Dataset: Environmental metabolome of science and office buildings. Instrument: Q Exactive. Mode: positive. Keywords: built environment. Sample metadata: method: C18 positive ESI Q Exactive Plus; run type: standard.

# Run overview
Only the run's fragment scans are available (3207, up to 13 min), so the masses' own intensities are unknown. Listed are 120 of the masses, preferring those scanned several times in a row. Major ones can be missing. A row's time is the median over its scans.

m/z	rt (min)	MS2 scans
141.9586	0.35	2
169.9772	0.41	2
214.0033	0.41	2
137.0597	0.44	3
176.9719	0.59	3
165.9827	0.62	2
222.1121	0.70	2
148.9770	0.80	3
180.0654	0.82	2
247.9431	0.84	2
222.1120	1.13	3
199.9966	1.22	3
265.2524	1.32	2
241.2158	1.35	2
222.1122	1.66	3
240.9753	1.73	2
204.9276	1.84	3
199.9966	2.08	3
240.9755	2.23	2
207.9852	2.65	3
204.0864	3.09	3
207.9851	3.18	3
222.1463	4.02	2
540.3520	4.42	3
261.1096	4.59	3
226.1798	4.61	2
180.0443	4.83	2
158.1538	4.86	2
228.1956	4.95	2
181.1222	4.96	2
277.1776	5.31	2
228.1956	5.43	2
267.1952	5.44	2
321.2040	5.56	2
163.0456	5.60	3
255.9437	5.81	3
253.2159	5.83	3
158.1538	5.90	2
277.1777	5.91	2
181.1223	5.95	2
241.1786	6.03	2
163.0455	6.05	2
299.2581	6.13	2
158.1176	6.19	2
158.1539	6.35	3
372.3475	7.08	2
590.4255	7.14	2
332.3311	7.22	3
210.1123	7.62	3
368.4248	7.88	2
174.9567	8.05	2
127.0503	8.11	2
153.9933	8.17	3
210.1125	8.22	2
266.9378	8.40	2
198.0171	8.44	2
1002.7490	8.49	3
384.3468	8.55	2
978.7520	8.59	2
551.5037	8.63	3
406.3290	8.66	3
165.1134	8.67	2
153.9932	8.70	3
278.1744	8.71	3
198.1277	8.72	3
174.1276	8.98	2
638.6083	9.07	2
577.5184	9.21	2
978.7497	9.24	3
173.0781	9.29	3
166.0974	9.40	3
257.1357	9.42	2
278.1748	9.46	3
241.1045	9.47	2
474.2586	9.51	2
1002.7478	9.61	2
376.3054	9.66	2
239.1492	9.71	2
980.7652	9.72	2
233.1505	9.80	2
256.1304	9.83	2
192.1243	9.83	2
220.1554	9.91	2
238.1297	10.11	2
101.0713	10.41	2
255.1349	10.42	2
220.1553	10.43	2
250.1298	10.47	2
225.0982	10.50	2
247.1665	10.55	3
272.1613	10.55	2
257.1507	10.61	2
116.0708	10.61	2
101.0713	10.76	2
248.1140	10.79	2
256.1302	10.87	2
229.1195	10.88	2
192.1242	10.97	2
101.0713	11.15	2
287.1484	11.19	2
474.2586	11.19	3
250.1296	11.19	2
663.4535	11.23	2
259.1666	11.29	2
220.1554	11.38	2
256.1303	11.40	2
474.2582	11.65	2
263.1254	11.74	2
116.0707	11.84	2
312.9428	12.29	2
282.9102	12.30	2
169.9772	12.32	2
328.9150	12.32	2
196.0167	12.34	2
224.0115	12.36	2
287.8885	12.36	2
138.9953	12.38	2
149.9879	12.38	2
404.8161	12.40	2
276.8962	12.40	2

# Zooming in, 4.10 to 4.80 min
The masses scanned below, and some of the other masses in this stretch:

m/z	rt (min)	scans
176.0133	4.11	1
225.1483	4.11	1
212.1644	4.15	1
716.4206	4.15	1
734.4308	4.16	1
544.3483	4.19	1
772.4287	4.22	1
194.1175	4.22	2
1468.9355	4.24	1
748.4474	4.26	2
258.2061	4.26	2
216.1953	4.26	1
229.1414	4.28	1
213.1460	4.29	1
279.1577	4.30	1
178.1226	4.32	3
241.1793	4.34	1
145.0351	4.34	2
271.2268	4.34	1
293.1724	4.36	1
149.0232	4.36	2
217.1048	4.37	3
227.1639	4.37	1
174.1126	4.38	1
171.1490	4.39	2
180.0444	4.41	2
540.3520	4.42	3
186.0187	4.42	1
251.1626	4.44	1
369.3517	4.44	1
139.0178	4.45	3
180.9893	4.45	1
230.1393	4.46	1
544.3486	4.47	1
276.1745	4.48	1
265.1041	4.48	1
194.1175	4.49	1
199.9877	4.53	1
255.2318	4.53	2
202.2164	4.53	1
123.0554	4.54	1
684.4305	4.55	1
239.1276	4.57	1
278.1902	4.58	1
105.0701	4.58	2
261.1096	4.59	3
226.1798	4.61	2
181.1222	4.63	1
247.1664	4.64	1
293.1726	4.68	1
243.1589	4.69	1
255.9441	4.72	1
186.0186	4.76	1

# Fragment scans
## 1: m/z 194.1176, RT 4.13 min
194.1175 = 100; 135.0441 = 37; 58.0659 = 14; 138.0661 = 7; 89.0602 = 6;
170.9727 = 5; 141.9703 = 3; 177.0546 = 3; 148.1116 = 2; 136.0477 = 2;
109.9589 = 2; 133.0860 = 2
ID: Ion formula C11H16NO2+; adduct and structure open.
Assigned peaks:
  58.0659 C3H8N+
  135.0441 C8H7O2+ loss of C3H9N
  148.1116 C10H14N+ loss of CH2O2
  194.1175 precursor
Candidates for C11H16NO2 [M]+, with the chance of each:
  (4-carboxyphenyl)methyl-trimethylazanium, C[N+](C)(C)Cc1ccc(C(=O)O)cc1 15%
  something else 85%

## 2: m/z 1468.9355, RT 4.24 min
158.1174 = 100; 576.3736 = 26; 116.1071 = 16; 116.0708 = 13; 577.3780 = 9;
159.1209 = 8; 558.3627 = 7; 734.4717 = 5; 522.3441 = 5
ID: By mass alone: 158.1174 C8H16NO2+, 116.1071 C6H14NO+, 116.0708 C5H10NO2+. No formula scored well. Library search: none.

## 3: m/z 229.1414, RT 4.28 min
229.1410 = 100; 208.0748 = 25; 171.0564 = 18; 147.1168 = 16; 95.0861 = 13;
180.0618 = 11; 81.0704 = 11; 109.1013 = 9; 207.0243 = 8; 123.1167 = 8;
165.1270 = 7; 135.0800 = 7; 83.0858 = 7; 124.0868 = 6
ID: By mass alone: 124.0868 C6H10N3+, 123.1167 C9H15+. No formula scored well. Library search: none.

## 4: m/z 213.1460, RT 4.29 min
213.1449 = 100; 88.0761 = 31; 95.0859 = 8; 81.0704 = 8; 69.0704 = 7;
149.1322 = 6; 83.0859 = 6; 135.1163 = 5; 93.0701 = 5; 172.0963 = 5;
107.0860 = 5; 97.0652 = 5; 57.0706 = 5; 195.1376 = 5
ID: No formula scored well. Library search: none.

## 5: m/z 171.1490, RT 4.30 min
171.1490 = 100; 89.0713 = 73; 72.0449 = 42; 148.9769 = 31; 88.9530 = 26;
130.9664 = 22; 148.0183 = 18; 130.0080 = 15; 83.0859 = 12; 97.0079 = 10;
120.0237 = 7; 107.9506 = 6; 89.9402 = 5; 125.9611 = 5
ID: Ion formula C9H19N2O+; adduct and structure open.
Assigned peaks:
  72.0449 C3H6NO+ loss of C6H13N
  83.0859 C6H11+ loss of C3H8N2O
  89.0713 C3H9N2O+ loss of C6H10
  171.1490 precursor
Candidates for C9H18N2O [M+H]+, with the chance of each:
  3-Cyclohexyl-1,1-dimethylurea, CN(C)C(=O)NC1CCCCC1 37%
  something else 63%

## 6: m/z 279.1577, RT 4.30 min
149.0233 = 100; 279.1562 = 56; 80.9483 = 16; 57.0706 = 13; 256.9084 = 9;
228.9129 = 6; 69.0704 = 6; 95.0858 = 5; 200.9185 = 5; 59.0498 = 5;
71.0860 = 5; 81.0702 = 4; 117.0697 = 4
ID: By mass alone: 95.0858 C7H11+, 69.0704 C5H9+, 59.0498 C3H7O+. No formula scored well. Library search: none.

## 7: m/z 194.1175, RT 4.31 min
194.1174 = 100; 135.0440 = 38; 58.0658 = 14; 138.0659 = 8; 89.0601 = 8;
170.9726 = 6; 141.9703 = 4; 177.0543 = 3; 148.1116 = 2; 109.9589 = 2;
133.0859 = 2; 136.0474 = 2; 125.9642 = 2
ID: Ion formula C11H16NO2+; adduct and structure open.
Assigned peaks:
  58.0658 C3H8N+
  135.0440 C8H7O2+ loss of C3H9N
  148.1116 C10H14N+ loss of CH2O2
  194.1174 precursor

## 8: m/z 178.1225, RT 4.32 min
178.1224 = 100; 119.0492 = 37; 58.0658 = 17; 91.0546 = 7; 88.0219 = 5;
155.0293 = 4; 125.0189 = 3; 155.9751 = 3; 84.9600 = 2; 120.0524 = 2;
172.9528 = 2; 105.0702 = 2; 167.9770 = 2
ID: Ion formula C11H16NO+; adduct and structure open.
Assigned peaks:
  58.0658 C3H8N+
  91.0546 C7H7+ loss of C4H9NO
  105.0702 C8H9+ loss of C3H7NO
  119.0492 C8H7O+ loss of C3H9N
  178.1224 precursor
Candidates for C11H16NO [M]+, with the chance of each:
  (3-formylphenyl)methyl-trimethylazanium, C[N+](C)(C)Cc1cccc(C=O)c1 34%
  (2-formylphenyl)methyl-trimethylazanium, C[N+](C)(C)Cc1ccccc1C=O 27%
  trimethyl(phenacyl)azanium, C[N+](C)(C)CC(=O)c1ccccc1 16%
  (4-formylphenyl)methyl-trimethylazanium, C[N+](C)(C)Cc1ccc(C=O)cc1 4%
  something else 19%

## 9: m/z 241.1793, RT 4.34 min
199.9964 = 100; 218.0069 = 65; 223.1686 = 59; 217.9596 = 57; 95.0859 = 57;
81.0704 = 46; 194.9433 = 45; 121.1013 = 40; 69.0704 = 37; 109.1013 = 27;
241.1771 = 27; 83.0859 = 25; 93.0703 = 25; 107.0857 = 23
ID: Ion formula probably C14H25O3+. This scan alone may not settle the call.
Assigned peaks:
  69.0704 C5H9+
  81.0704 C6H9+
  83.0859 C6H11+
  93.0703 C7H9+
  95.0859 C7H11+
  107.0857 C8H11+
  109.1013 C8H13+
  121.1013 C9H13+
  223.1686 C14H23O2+ loss of H2O
Candidates for C14H24O3 [M+H]+, with the chance of each:
  oxacyclopentadecane-2,11-dione, O=C1CCCCCCCCC(=O)OCCCC1 6%
  oxacyclopentadecane-2,6-dione, O=C1CCCCCCCCCOC(=O)CCC1 3%
  oxacyclopentadecane-2,12-dione, O=C1CCCCCCCCCC(=O)OCCC1 3%
  something else 88%

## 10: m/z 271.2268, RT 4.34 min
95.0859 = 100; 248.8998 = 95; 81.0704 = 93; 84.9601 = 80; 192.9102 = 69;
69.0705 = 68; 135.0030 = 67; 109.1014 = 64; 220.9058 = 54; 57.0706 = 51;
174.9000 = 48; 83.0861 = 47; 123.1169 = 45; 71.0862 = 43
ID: Ion formula probably C16H31O3+.
Assigned peaks:
  57.0706 C4H9+
  69.0705 C5H9+
  71.0862 C5H11+
  81.0704 C6H9+
  83.0861 C6H11+
  95.0859 C7H11+
  109.1014 C8H13+
  123.1169 C9H15+

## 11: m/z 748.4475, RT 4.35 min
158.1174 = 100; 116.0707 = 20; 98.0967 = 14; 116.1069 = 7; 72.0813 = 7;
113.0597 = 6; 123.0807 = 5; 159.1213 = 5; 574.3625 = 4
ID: Likely formula C37H65NO14 ([M+H]+, ion C37H66NO14+). Likely class: Organooxygen compounds.
Assigned peaks:
  72.0813 C4H10N+
  98.0967 C6H12N+
  113.0597 C6H9O2+
  116.0707 C5H10NO2+
  116.1069 C6H14NO+
  123.0807 C8H11O+
  158.1174 C8H16NO2+
Candidates for C37H65NO14 [M+H]+, with the chance of each:
  erythromycin E, CCC1OC(=O)C2COC3(CC(C)(OC)C(O)C(C)O3)OC2C(C)C(OC2OC(C)CC(N(C)C)C2O)C(C)(O)CC(C)C(=O)C(C)C(O)C1(C)O 49%
  something else 51%

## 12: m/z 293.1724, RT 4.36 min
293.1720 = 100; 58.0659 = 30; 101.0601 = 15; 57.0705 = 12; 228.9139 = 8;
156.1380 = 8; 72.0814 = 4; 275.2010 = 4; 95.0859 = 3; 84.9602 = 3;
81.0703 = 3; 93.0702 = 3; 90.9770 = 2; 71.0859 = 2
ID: Ion formula probably C15H26NaO4+.

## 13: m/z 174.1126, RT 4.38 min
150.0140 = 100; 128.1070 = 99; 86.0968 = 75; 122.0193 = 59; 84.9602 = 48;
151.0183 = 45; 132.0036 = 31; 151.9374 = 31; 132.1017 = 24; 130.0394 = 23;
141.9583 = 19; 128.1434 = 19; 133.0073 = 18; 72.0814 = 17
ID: Likely formula C8H15NO3 ([M+H]+, ion C8H16NO3+).

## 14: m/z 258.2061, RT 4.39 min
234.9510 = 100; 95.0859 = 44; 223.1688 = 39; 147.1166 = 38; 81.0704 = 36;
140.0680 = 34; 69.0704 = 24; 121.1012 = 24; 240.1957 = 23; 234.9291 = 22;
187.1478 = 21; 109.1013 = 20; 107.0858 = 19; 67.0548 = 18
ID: Ion formula C14H28NO3+; adduct and structure open.
Assigned peaks:
  67.0548 C5H7+
  69.0704 C5H9+
  81.0704 C6H9+
  95.0859 C7H11+
  107.0858 C8H11+
  109.1013 C8H13+
  121.1012 C9H13+
  147.1166 C11H15+
  187.1478 C14H19+
  223.1688 C14H23O2+ loss of H2O + NH3
  240.1957 C14H26NO2+ loss of H2O

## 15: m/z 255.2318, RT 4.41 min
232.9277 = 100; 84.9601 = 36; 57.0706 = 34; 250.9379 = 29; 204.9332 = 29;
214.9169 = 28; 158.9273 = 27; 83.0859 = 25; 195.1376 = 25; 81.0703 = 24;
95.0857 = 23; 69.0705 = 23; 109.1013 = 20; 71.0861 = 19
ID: Ion formula C16H31O2+; adduct and structure open. Some main peaks are unassigned, so the spectrum may be mixed.

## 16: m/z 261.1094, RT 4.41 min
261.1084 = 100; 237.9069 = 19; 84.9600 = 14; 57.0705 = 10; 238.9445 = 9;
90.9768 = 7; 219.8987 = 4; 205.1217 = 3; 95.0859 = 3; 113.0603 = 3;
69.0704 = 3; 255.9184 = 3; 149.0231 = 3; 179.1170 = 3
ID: By mass alone: 113.0603 C6H9O2+, 95.0859 C7H11+, 69.0704 C5H9+, 57.0705 C4H9+. No formula scored well. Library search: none.

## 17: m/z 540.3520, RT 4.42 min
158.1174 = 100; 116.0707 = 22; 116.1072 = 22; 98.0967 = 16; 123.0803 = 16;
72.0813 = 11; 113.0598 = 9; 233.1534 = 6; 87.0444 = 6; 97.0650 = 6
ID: Ion formula C29H50NO8+; adduct and structure open. Likely class: Organooxygen compounds.
Assigned peaks:
  72.0813 C4H10N+
  87.0444 C4H7O2+
  97.0650 C6H9O+
  98.0967 C6H12N+
  113.0598 C6H9O2+
  116.0707 C5H10NO2+
  116.1072 C6H14NO+
  123.0803 C8H11O+
  158.1174 C8H16NO2+
  233.1534 C15H21O2+

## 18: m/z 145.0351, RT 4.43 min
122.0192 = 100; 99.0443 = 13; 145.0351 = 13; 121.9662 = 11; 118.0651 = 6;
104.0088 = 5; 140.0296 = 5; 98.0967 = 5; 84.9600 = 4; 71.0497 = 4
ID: No formula scored well. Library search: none.

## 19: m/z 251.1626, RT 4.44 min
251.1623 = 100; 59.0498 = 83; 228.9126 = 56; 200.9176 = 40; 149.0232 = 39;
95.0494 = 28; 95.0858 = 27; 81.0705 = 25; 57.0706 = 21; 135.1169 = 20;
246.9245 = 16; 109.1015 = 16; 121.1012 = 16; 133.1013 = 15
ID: By mass alone: 135.1169 C10H15+, 133.1013 C10H13+, 121.1012 C9H13+, 109.1015 C8H13+, 95.0858 C7H11+, 95.0494 C6H7O+, 81.0705 C6H9+, 59.0498 C3H7O+. No formula scored well. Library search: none.

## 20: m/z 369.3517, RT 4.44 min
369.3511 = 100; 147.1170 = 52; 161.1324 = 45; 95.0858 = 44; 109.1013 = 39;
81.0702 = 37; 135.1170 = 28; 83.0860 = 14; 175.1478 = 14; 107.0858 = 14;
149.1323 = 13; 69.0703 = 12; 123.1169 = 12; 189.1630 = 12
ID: Ion formula C27H45+; adduct and structure open. Likely class: Steroids and steroid derivatives.
Assigned peaks:
  69.0703 C5H9+
  81.0702 C6H9+
  83.0860 C6H11+
  95.0858 C7H11+
  107.0858 C8H11+
  109.1013 C8H13+
  123.1169 C9H15+
  135.1170 C10H15+
  147.1170 C11H15+
  149.1323 C11H17+
  161.1324 C12H17+
  175.1478 C13H19+
  369.3511 precursor

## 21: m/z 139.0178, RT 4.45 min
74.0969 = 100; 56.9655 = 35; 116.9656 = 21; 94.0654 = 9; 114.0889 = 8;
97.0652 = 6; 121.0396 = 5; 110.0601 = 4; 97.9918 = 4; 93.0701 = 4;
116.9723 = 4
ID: No formula scored well. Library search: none.

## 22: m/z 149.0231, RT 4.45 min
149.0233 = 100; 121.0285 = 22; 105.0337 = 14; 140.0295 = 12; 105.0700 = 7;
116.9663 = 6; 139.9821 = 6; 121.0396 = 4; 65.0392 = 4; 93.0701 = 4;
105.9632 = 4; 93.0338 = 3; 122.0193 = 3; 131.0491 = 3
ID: Ion formula C8H5O3+; adduct and structure open.

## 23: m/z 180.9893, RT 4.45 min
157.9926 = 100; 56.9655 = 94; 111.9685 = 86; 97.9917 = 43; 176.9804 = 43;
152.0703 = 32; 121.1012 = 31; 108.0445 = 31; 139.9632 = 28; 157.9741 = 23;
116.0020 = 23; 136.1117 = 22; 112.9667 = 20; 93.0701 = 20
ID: Likely calcium adduct ion: CaC3H6N2O3Na+.

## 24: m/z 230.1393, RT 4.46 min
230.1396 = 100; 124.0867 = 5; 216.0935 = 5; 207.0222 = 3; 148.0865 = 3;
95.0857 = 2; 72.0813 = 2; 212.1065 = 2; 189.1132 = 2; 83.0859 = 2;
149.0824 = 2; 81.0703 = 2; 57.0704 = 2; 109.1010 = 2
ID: Ion formula probably C12H16N5+. The call may need more than this one scan.
Assigned peaks:
  57.0704 C4H9+
  72.0813 C4H10N+
  81.0703 C6H9+
  83.0859 C6H11+
  95.0857 C7H11+
  109.1010 C8H13+
  124.0867 C6H10N3+
  148.0865 C8H10N3+ loss of C4H6N2
  149.0824 C7H9N4+ loss of C5H7N
  189.1132 C10H13N4+ loss of C2H3N
  212.1065 C12H12N4+•
  230.1396 precursor

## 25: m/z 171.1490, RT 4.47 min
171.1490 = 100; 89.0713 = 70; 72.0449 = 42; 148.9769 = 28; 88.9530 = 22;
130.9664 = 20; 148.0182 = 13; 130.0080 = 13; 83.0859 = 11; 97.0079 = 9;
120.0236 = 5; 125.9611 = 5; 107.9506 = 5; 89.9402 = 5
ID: Ion formula C9H19N2O+; adduct and structure open.
Assigned peaks:
  72.0449 C3H6NO+ loss of C6H13N
  83.0859 C6H11+ loss of C3H8N2O
  89.0713 C3H9N2O+ loss of C6H10
  171.1490 precursor
Candidates for C9H18N2O [M+H]+, with the chance of each:
  3-Cyclohexyl-1,1-dimethylurea, CN(C)C(=O)NC1CCCCC1 37%
  something else 63%

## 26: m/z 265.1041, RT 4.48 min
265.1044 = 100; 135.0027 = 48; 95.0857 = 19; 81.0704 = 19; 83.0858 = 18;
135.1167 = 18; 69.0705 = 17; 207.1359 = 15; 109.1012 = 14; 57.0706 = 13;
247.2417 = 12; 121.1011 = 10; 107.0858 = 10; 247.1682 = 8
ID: By mass alone: 135.1167 C10H15+, 121.1011 C9H13+, 109.1012 C8H13+, 107.0858 C8H11+, 95.0857 C7H11+, 83.0858 C6H11+, 81.0704 C6H9+, 69.0705 C5H9+, 57.0706 C4H9+. No formula scored well. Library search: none.

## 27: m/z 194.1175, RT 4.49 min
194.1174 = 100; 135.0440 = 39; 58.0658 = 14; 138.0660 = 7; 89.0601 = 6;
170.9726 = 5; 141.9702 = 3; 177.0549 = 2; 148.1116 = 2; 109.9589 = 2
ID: Ion formula C11H16NO2+; adduct and structure open.
Assigned peaks:
  58.0658 C3H8N+
  135.0440 C8H7O2+ loss of C3H9N
  148.1116 C10H14N+ loss of CH2O2
  194.1174 precursor

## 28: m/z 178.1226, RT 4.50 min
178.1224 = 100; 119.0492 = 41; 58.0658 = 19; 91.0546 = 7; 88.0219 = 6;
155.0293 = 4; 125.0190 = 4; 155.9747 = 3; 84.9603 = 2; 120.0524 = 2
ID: Ion formula C11H16NO+; adduct and structure open.
Assigned peaks:
  58.0658 C3H8N+
  91.0546 C7H7+ loss of C4H9NO
  119.0492 C8H7O+ loss of C3H9N
  178.1224 precursor
Candidates for C11H16NO [M]+, with the chance of each:
  (3-formylphenyl)methyl-trimethylazanium, C[N+](C)(C)Cc1cccc(C=O)c1 34%
  (2-formylphenyl)methyl-trimethylazanium, C[N+](C)(C)Cc1ccccc1C=O 27%
  trimethyl(phenacyl)azanium, C[N+](C)(C)CC(=O)c1ccccc1 16%
  (4-formylphenyl)methyl-trimethylazanium, C[N+](C)(C)Cc1ccc(C=O)cc1 4%
  something else 19%

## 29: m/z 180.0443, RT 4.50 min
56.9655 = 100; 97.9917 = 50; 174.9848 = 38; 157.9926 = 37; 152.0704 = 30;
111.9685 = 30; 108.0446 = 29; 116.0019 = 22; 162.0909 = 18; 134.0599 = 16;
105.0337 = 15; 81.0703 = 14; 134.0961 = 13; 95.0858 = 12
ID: Likely calcium adduct ion: CaC6H10N3O+. This scan alone may not settle the call.

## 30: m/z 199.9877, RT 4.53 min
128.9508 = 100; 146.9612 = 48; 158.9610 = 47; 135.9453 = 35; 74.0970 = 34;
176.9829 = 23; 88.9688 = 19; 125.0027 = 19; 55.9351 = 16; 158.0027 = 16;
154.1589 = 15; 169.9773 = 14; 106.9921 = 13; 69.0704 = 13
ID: Reads as inorganic or metal-containing ion.

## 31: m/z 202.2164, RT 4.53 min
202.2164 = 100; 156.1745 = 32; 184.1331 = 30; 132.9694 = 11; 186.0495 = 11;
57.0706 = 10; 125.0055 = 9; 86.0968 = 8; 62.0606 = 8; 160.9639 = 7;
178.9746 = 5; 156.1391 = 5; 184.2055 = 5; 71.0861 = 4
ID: Likely formula C12H27NO ([M+H]+, ion C12H28NO+).

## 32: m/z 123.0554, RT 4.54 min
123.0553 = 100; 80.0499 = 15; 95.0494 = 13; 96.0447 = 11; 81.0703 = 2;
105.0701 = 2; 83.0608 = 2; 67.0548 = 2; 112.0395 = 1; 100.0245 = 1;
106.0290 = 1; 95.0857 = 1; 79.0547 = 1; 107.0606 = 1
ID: Likely Nicotinamide, NC(=O)c1cccnc1 (C6H6N2O, [M+H]+). Likely class: Pyridines and derivatives.
Assigned peaks:
  67.0548 C5H7+ loss of CN2O
  80.0499 C5H6N+ loss of HNCO
  96.0447 C5H6NO+ loss of HCN
  106.0290 C6H4NO+ loss of NH3
  123.0553 precursor
Candidates for C6H6N2O [M+H]+, with the chance of each:
  Nicotinamide, NC(=O)c1cccnc1 84%
  something else 16%

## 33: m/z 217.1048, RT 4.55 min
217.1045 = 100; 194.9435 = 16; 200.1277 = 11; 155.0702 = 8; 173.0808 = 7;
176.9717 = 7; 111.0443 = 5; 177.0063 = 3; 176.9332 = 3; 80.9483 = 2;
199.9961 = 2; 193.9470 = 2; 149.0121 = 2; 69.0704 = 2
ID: Ion formula probably C8H18NaO5+. The call may need more than this one scan.

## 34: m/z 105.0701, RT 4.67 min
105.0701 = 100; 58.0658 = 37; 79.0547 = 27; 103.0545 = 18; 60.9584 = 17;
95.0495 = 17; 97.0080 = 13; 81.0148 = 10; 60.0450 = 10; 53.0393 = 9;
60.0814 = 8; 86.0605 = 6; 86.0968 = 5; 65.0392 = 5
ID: By mass alone: 103.0545 C8H7+, 79.0547 C6H7+, 65.0392 C5H5+. No formula scored well. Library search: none.

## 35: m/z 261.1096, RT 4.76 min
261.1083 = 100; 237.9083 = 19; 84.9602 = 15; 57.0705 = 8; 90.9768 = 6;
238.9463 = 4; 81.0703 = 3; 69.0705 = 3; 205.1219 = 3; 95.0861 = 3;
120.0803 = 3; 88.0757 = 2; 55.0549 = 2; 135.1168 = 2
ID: By mass alone: 135.1168 C10H15+, 95.0861 C7H11+, 88.0757 C4H10NO+, 81.0703 C6H9+, 69.0705 C5H9+, 57.0705 C4H9+, 55.0549 C4H7+. No formula scored well. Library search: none.

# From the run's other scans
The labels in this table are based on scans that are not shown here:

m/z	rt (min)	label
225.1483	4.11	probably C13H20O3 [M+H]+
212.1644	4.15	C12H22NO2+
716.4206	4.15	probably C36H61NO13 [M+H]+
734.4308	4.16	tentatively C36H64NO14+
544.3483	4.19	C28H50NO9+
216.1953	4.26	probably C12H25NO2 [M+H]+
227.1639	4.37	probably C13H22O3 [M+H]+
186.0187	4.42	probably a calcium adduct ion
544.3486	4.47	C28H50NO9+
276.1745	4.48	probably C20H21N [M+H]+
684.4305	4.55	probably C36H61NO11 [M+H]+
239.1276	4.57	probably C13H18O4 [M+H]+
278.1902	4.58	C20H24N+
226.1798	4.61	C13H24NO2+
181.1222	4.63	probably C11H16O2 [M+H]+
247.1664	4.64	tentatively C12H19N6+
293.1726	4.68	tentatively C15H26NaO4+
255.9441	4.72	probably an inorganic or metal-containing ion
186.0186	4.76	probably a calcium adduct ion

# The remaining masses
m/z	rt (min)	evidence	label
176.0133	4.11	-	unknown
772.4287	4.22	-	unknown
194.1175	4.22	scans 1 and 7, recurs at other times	C11H16NO2+ (perhaps background, or a peak's tail)
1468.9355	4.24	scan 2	unknown
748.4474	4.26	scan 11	probably C37H65NO14 [M+H]+
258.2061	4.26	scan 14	C14H28NO3+
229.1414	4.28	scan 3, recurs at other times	unknown (perhaps background, or a peak's tail)
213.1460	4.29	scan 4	unknown
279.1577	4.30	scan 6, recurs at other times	unknown (perhaps background, or a peak's tail)
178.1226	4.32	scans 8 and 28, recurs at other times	C11H16NO+ (perhaps background, or a peak's tail)
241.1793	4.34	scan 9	tentatively C14H25O3+
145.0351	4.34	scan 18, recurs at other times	unknown (perhaps background, or a peak's tail)
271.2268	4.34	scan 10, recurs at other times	tentatively C16H31O3+ (perhaps background, or a peak's tail)
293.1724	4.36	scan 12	tentatively C15H26NaO4+
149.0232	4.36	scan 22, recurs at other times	probably C8H5O3+ (perhaps background, or a peak's tail)
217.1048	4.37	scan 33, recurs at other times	tentatively C8H18NaO5+ (perhaps background, or a peak's tail)
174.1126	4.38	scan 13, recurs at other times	probably C8H15NO3 [M+H]+ (perhaps background, or a peak's tail)
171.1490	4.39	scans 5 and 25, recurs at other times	C9H19N2O+ (perhaps background, or a peak's tail)
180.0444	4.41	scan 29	probably a calcium adduct ion
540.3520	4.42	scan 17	C29H50NO8+
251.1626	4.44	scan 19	unknown
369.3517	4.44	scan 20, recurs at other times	C27H45+ (perhaps background, or a peak's tail)
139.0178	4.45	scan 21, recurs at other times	unknown (perhaps background, or a peak's tail)
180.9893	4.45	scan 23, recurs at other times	probably a calcium adduct ion (perhaps background, or a peak's tail)
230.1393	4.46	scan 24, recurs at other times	tentatively C12H16N5+ (perhaps background, or a peak's tail)
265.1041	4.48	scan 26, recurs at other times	unknown (perhaps background, or a peak's tail)
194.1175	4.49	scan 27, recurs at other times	C11H16NO2+ (perhaps background, or a peak's tail)
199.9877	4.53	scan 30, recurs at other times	probably an inorganic or metal-containing ion (perhaps background, or a peak's tail)
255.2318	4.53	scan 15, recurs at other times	probably C16H31O2+ (the spectrum may be mixed) (perhaps background, or a peak's tail)
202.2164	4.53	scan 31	probably C12H27NO [M+H]+
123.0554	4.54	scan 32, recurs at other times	likely Nicotinamide, C6H6N2O [M+H]+ (perhaps background, or a peak's tail)
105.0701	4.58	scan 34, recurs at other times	unknown (perhaps background, or a peak's tail)
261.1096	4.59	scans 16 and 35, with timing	probably [M+Na]+ of the molecule that gives 239.1276 (C13H18O4)
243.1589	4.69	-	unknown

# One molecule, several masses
- At 4.57 min, 2 masses probably come from one molecule, C13H18O4: 239.1276 [M+H]+ and 261.1096 [M+Na]+.